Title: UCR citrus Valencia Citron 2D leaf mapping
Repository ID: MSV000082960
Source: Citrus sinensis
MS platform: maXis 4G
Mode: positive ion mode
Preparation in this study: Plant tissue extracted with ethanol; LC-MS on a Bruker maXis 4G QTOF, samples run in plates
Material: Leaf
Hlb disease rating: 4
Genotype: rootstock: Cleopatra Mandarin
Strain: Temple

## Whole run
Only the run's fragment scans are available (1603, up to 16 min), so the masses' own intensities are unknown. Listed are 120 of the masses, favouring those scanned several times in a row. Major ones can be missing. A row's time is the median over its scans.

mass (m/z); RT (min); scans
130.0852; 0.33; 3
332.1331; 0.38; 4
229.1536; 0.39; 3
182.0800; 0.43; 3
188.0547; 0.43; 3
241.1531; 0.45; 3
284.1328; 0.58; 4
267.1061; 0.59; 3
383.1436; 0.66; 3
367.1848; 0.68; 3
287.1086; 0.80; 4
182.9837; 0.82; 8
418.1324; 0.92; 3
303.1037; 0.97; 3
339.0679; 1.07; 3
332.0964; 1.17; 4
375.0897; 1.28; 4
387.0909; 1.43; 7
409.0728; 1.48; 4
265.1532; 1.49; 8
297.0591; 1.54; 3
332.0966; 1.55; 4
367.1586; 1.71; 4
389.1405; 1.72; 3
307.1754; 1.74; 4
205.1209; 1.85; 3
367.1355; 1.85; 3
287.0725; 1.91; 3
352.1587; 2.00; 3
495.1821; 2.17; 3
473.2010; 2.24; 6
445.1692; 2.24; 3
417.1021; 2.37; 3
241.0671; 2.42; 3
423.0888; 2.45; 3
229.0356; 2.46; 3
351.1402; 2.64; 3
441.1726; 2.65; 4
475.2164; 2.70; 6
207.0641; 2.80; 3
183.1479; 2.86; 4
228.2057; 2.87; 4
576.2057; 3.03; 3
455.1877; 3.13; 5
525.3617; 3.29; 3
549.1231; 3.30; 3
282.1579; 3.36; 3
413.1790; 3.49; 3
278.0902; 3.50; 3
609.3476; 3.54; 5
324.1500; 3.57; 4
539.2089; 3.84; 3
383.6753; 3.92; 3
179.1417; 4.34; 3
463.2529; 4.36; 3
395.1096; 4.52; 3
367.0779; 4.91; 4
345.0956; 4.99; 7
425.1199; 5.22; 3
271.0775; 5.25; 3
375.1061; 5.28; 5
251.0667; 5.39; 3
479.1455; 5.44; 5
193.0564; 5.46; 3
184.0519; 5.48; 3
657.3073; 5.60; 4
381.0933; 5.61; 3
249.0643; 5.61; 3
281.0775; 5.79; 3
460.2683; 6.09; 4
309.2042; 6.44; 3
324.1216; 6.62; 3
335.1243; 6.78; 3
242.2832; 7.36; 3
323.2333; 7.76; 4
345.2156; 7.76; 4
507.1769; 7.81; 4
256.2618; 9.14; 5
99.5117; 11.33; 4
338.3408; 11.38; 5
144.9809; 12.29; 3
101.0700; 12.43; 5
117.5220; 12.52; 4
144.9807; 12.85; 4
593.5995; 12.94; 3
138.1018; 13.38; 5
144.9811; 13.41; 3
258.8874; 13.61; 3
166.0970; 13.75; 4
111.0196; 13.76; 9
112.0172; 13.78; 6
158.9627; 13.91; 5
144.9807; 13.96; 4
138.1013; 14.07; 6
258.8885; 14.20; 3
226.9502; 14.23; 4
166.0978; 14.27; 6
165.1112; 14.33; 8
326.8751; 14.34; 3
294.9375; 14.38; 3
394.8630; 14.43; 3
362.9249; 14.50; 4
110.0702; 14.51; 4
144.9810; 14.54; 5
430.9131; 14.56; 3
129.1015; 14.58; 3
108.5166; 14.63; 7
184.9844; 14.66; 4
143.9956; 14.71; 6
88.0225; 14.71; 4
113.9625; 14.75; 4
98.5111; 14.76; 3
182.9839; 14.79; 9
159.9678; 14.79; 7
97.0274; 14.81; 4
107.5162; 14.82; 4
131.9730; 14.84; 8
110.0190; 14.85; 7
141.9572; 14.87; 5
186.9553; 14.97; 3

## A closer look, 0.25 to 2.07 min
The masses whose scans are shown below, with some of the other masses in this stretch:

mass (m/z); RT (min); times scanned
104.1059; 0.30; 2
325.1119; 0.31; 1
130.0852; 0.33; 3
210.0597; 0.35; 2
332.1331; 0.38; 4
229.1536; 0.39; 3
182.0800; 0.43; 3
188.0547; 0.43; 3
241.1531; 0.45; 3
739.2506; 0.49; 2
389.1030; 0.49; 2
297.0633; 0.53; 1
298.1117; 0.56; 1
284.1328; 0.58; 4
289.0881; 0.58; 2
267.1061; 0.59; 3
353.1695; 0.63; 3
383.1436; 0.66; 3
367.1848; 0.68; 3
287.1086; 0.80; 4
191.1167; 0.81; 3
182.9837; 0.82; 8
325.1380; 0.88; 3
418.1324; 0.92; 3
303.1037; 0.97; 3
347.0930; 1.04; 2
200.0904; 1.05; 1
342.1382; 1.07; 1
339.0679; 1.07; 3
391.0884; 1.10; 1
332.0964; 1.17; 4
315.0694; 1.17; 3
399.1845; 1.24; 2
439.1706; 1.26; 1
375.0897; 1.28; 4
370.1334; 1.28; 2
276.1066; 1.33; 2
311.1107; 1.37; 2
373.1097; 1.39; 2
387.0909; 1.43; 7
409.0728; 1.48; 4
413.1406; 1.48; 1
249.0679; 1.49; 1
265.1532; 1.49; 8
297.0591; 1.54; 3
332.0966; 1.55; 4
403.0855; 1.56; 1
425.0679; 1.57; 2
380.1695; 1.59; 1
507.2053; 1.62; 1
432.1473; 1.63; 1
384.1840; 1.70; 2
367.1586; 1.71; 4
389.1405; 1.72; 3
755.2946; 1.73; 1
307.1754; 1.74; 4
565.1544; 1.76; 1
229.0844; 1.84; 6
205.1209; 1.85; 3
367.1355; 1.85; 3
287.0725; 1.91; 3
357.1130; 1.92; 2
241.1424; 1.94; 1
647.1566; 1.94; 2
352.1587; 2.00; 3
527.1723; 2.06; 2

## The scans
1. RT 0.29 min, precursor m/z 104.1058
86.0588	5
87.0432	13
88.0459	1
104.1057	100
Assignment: Tentative composition C5H14NO+.

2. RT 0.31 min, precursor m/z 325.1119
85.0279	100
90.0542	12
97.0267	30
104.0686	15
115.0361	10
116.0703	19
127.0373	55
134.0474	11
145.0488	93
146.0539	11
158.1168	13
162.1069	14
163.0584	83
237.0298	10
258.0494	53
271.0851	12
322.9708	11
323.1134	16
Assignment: Precursor loses C6H10O5 to 163.0584, C6H12O6 to 145.0488. Composition C12H21O10+; not identified further.

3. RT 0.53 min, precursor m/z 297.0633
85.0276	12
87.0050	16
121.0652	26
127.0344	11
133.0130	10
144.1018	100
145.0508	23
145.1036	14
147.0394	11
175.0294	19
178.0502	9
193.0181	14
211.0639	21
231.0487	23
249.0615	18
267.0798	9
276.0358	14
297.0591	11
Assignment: Precursor loses CH4S to 249.0615, C3H2O3 to 211.0639. No confident formula. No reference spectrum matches.

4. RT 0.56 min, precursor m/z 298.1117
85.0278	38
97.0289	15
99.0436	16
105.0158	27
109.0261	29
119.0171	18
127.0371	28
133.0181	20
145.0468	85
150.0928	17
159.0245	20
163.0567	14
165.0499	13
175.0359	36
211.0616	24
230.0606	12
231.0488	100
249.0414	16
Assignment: No confident formula. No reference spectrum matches.

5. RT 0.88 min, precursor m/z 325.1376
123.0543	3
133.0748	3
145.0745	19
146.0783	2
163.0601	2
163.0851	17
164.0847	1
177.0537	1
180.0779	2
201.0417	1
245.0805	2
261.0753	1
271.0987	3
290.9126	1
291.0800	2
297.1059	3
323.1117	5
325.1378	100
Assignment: Precursor loses C2H4 to 297.1059, C6H10O5 to 163.0851, C6H12O6 to 145.0745. Likely formula C15H20N2O6 ([M+H]+, ion C15H21N2O6+). A better scan would help confirm this. Estimated probability 0.85.
Structure candidates for C15H20N2O6 [M+H]+, most likely first: Cc1ccc2nc(COC3OC(CO)C(O)C(O)C3O)[nH]c2c1 (in silico) 11%; none of these 89%

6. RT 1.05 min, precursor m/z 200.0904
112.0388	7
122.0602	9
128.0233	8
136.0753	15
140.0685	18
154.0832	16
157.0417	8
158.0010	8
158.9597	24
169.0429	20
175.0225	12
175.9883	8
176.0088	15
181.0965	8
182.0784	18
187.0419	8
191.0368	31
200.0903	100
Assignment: Precursor loses H2O to 182.0784, C2H4O2 to 140.0685, CH2O2 + H2O to 136.0753. Tentative composition C9H14NO4+. A better scan would help confirm this.

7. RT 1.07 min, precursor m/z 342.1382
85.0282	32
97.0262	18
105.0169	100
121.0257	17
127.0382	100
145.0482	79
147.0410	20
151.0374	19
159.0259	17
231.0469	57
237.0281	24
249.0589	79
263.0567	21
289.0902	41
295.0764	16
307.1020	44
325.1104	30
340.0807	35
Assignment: Fragment formulas: 307.1020 C12H19O9+, 289.0902 C12H17O8+, 249.0589 C9H13O8+, 145.0482 C6H9O4+, 127.0382 C6H7O3+, 105.0169 C3H5O4+. Likely formula C12H20O10 ([M+NH4]+, ion C12H24NO10+). Estimated probability 0.95.

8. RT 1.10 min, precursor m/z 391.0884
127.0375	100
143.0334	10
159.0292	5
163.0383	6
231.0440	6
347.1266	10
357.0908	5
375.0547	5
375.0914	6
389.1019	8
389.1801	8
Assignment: Ranked ion formulas (unconfirmed): C16H15N4O8+, score 0.10. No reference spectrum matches.

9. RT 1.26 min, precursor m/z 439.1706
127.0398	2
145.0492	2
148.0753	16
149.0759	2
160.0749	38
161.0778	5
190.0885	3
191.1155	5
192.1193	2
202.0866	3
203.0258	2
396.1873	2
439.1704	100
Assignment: Likely formula C20H26N2O9 ([M+H]+, ion C20H27N2O9+). Estimated probability 0.96.
Structure candidates for C20H26N2O9 [M+H]+, most likely first: CNCCc1c[nH]c2ccc(OC3OC(COC(=O)CC(=O)O)C(O)C(O)C3O)cc12 (in silico) 18%; none of these 82%

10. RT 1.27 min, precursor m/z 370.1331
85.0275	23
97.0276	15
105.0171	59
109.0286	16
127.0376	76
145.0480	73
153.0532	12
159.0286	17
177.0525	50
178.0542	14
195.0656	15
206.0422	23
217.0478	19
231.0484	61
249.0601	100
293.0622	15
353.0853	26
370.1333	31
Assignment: Likely formula C13H20O11 ([M+NH4]+, ion C13H24NO11+). Estimated probability 0.94.

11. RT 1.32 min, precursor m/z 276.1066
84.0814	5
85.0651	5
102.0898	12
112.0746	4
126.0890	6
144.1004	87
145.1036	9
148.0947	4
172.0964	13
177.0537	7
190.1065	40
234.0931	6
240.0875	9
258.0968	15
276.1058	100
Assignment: Assigned product ions: 258.0968 C11H16NO6+, 190.1065 C8H16NO4+, 144.1004 C7H14NO2+. Likely formula C11H17NO7 ([M+H]+, ion C11H18NO7+). Estimated probability 0.96.

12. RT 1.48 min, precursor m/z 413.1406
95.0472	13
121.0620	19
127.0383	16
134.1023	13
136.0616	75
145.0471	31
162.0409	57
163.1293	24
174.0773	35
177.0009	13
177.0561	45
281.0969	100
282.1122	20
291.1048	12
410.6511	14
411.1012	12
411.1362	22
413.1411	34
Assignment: Precursor loses C5H8O4 to 281.0969. Fragment formulas: 127.0383 C6H7O3+, 121.0620 C3H9N2O3+. [M+H]+ of C15H20N6O8; best candidate, uncertain: N6-Threonylcarbamoyladenosine, CC(O)C(NC(=O)Nc1ncnc2c1ncn2C1OC(CO)C(O)C1O)C(=O)O. Estimated probability 0.60.
Structure candidates for C15H20N6O8 [M+H]+, most likely first: N6-Threonylcarbamoyladenosine, CC(O)C(NC(=O)Nc1ncnc2c1ncn2C1OC(CO)C(O)C1O)C(=O)O 60%; CC(O)C(NC(=O)Nc1ncnc2c1ncn2C1(O)COC(CO)C1O)C(=O)O 3%; none of these 37%

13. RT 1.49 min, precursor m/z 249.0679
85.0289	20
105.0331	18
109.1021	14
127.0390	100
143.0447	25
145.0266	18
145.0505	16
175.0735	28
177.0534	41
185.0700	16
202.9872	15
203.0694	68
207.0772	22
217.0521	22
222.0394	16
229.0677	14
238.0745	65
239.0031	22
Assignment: Small ions: 85.0289 C4H5O2+. No confident formula. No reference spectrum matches.

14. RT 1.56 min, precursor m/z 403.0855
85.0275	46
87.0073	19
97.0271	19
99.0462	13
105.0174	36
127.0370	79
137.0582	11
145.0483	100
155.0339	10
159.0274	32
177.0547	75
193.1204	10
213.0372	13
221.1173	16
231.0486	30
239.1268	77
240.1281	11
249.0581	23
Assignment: Likely formula C16H18O12 ([M+H]+, ion C16H19O12+). Estimated probability 0.93.

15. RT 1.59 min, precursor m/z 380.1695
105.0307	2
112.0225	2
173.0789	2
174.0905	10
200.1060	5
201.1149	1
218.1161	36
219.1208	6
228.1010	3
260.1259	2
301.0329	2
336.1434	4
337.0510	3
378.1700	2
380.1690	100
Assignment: Likely formula C19H25NO7 ([M+H]+, ion C19H26NO7+). Estimated probability 0.94.

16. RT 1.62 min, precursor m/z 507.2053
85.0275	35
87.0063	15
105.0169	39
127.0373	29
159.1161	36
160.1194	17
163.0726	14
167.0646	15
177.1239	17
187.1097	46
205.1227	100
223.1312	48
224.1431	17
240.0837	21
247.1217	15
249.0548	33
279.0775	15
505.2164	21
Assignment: Small ions: 105.0169 C3H5O4+, 87.0063 C3H3O3+. No confident formula. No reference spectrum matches.

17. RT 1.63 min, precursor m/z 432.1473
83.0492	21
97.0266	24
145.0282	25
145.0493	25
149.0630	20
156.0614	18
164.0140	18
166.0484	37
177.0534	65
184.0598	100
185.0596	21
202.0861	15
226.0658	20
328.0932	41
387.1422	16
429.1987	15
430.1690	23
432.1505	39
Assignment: Tentative composition C18H26NO11+. A better scan would help confirm this. Estimated probability 0.67.

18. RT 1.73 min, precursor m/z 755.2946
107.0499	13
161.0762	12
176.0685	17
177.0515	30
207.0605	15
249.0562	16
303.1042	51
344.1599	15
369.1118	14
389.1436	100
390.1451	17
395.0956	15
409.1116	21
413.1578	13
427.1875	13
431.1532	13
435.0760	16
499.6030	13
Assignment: Likely formula C15H26O10 ([2M+Na]+, ion C30H52NaO20+). Another ion of the same compound would help confirm this. Estimated probability 0.91.

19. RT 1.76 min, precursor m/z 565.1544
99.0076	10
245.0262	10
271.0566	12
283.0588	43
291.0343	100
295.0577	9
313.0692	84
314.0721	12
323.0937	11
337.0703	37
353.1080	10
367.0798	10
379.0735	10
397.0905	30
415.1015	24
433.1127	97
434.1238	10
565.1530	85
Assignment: Fragment formulas: 433.1127 C21H21O10+, 313.0692 C17H13O6+, 291.0343 C10H11O10+, 283.0588 C16H11O5+. Composition C26H29O14+; not identified further. Estimated probability 1.00.

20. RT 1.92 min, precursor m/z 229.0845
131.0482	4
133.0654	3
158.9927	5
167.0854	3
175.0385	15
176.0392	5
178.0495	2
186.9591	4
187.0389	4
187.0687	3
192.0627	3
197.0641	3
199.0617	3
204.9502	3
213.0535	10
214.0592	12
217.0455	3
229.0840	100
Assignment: Tentative composition C14H13O3+.

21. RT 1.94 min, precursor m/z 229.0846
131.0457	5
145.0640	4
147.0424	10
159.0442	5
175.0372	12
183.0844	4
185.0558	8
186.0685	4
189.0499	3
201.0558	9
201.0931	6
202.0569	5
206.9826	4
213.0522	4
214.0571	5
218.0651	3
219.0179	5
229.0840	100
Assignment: Assigned product ions: 201.0558 C12H9O3+, 175.0372 C10H7O3+, 159.0442 C10H7O2+, 147.0424 C9H7O2+, 145.0640 C10H9O+. Tentative composition C14H13O3+.

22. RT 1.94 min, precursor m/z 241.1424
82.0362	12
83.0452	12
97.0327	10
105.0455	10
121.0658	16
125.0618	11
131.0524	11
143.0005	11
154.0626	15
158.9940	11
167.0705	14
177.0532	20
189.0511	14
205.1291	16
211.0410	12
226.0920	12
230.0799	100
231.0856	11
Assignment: Tentative composition C13H21O4+. Another ion of the same compound would help confirm this. Much of the strong signal is not assigned to this ion.

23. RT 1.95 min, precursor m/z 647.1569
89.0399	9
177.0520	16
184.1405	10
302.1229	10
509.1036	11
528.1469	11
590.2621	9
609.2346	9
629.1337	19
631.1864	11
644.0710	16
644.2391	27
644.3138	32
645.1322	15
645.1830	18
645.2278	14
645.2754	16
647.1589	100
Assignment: Tentative composition C28H32NaO16+. A better scan would help confirm this.

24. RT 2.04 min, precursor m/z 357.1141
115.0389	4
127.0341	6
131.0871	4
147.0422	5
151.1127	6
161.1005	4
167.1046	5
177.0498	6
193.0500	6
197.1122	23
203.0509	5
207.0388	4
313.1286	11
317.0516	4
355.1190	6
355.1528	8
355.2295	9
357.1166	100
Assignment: Precursor loses C6H12O6 to 177.0498. Composition C14H22NaO9+; not identified further. A better scan would help confirm this.

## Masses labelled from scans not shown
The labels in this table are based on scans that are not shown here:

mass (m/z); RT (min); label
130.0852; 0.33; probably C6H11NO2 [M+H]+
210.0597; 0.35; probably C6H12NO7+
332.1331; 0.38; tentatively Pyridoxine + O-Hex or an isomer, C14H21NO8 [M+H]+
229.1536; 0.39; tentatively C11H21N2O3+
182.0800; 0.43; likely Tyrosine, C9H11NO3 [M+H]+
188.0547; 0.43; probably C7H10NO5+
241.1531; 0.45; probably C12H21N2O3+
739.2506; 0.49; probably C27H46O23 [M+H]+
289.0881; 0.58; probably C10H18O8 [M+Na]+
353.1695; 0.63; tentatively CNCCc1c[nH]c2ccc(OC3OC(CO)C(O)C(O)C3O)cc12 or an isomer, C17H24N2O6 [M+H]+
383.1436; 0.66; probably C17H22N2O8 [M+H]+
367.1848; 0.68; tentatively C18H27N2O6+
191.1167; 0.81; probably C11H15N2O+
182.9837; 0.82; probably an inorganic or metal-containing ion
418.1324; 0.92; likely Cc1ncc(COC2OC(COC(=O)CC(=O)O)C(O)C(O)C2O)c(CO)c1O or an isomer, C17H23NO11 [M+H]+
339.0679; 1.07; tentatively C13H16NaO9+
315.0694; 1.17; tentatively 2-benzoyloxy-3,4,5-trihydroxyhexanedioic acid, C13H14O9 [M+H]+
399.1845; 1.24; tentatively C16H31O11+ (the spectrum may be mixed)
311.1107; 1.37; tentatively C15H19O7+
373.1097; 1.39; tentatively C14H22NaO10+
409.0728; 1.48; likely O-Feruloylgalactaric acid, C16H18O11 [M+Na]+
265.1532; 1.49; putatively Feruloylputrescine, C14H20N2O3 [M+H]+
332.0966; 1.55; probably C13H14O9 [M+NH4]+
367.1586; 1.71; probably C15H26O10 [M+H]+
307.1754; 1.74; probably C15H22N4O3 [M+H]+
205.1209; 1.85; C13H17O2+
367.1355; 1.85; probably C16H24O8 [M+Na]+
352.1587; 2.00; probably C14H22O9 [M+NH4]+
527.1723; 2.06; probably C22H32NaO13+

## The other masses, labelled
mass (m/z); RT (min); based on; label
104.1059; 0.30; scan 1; tentatively C5H14NO+
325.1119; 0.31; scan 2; probably C12H21O10+
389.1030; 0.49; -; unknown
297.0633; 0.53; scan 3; unknown
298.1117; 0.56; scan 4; unknown
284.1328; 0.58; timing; probably [M+NH4]+ of the molecule that gives 289.0881 (C10H18O8)
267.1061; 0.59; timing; probably [M+H]+ of the molecule that gives 289.0881 (C10H18O8)
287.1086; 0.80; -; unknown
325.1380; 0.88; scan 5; probably C15H20N2O6 [M+H]+
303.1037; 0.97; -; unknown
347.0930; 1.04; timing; probably [M+Na]+ of the molecule that gives 342.1382 (C12H20O10)
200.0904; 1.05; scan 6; tentatively C9H14NO4+
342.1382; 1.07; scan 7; probably C12H20O10 [M+NH4]+
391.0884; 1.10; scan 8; unknown
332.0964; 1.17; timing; probably [M+NH4]+ of the molecule that gives 315.0694 (C13H14O9)
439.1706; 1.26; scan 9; probably C20H26N2O9 [M+H]+
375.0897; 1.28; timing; probably [M+Na]+ of the molecule that gives 370.1334 (C13H20O11)
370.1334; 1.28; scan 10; probably C13H20O11 [M+NH4]+
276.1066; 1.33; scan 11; probably C11H17NO7 [M+H]+
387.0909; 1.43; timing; probably [M+H]+ of the molecule that gives 409.0728 (likely O-Feruloylgalactaric acid)
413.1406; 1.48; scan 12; tentatively N6-Threonylcarbamoyladenosine, C15H20N6O8 [M+H]+
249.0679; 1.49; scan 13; unknown
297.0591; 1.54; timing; probably [M+H-H2O]+ of the molecule that gives 332.0966 (C13H14O9)
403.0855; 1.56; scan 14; probably C16H18O12 [M+H]+
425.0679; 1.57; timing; probably [M+Na]+ of the molecule that gives 403.0855 (C16H18O12)
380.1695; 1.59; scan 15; probably C19H25NO7 [M+H]+
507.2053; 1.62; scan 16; unknown
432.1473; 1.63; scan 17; tentatively C18H26NO11+
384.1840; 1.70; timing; probably [M+NH4]+ of the molecule that gives 367.1586 (C15H26O10)
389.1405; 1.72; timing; probably [M+Na]+ of the molecule that gives 367.1586 (C15H26O10)
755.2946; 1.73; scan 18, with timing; probably [2M+Na]+ of the molecule that gives 367.1586 (C15H26O10)
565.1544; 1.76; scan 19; C26H29O14+
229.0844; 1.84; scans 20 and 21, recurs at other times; tentatively C14H13O3+ (perhaps background, or a peak's tail)
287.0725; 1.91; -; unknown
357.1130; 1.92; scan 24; probably C14H22NaO9+
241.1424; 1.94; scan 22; tentatively C13H21O4+ (the spectrum may be mixed)
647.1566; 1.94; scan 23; tentatively C28H32NaO16+

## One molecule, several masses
- At 0.58 min, 3 masses probably come from one molecule, C10H18O8: 289.0881 [M+Na]+, 267.1061 [M+H]+ and 284.1328 [M+NH4]+.
- At 1.07 min, 2 masses probably come from one molecule, C12H20O10: 342.1382 [M+NH4]+ and 347.0930 [M+Na]+.
- At 1.17 min, 2 masses probably come from one molecule, tentatively 2-benzoyloxy-3,4,5-trihydroxyhexanedioic acid (C13H14O9): 315.0694 [M+H]+ and 332.0964 [M+NH4]+.
- At 1.28 min, 2 masses probably come from one molecule, C13H20O11: 370.1334 [M+NH4]+ and 375.0897 [M+Na]+.
- At 1.48 min, 2 masses probably come from one molecule, likely O-Feruloylgalactaric acid (C16H18O11): 409.0728 [M+Na]+ and 387.0909 [M+H]+.
- At 1.55 min, 2 masses probably come from one molecule, C13H14O9: 332.0966 [M+NH4]+ and 297.0591 [M+H-H2O]+.
- At 1.56 min, 2 masses probably come from one molecule, C16H18O12: 403.0855 [M+H]+ and 425.0679 [M+Na]+.
- At 1.71 min, 4 masses probably come from one molecule, C15H26O10: 367.1586 [M+H]+, 389.1405 [M+Na]+, 384.1840 [M+NH4]+ and 755.2946 [2M+Na]+.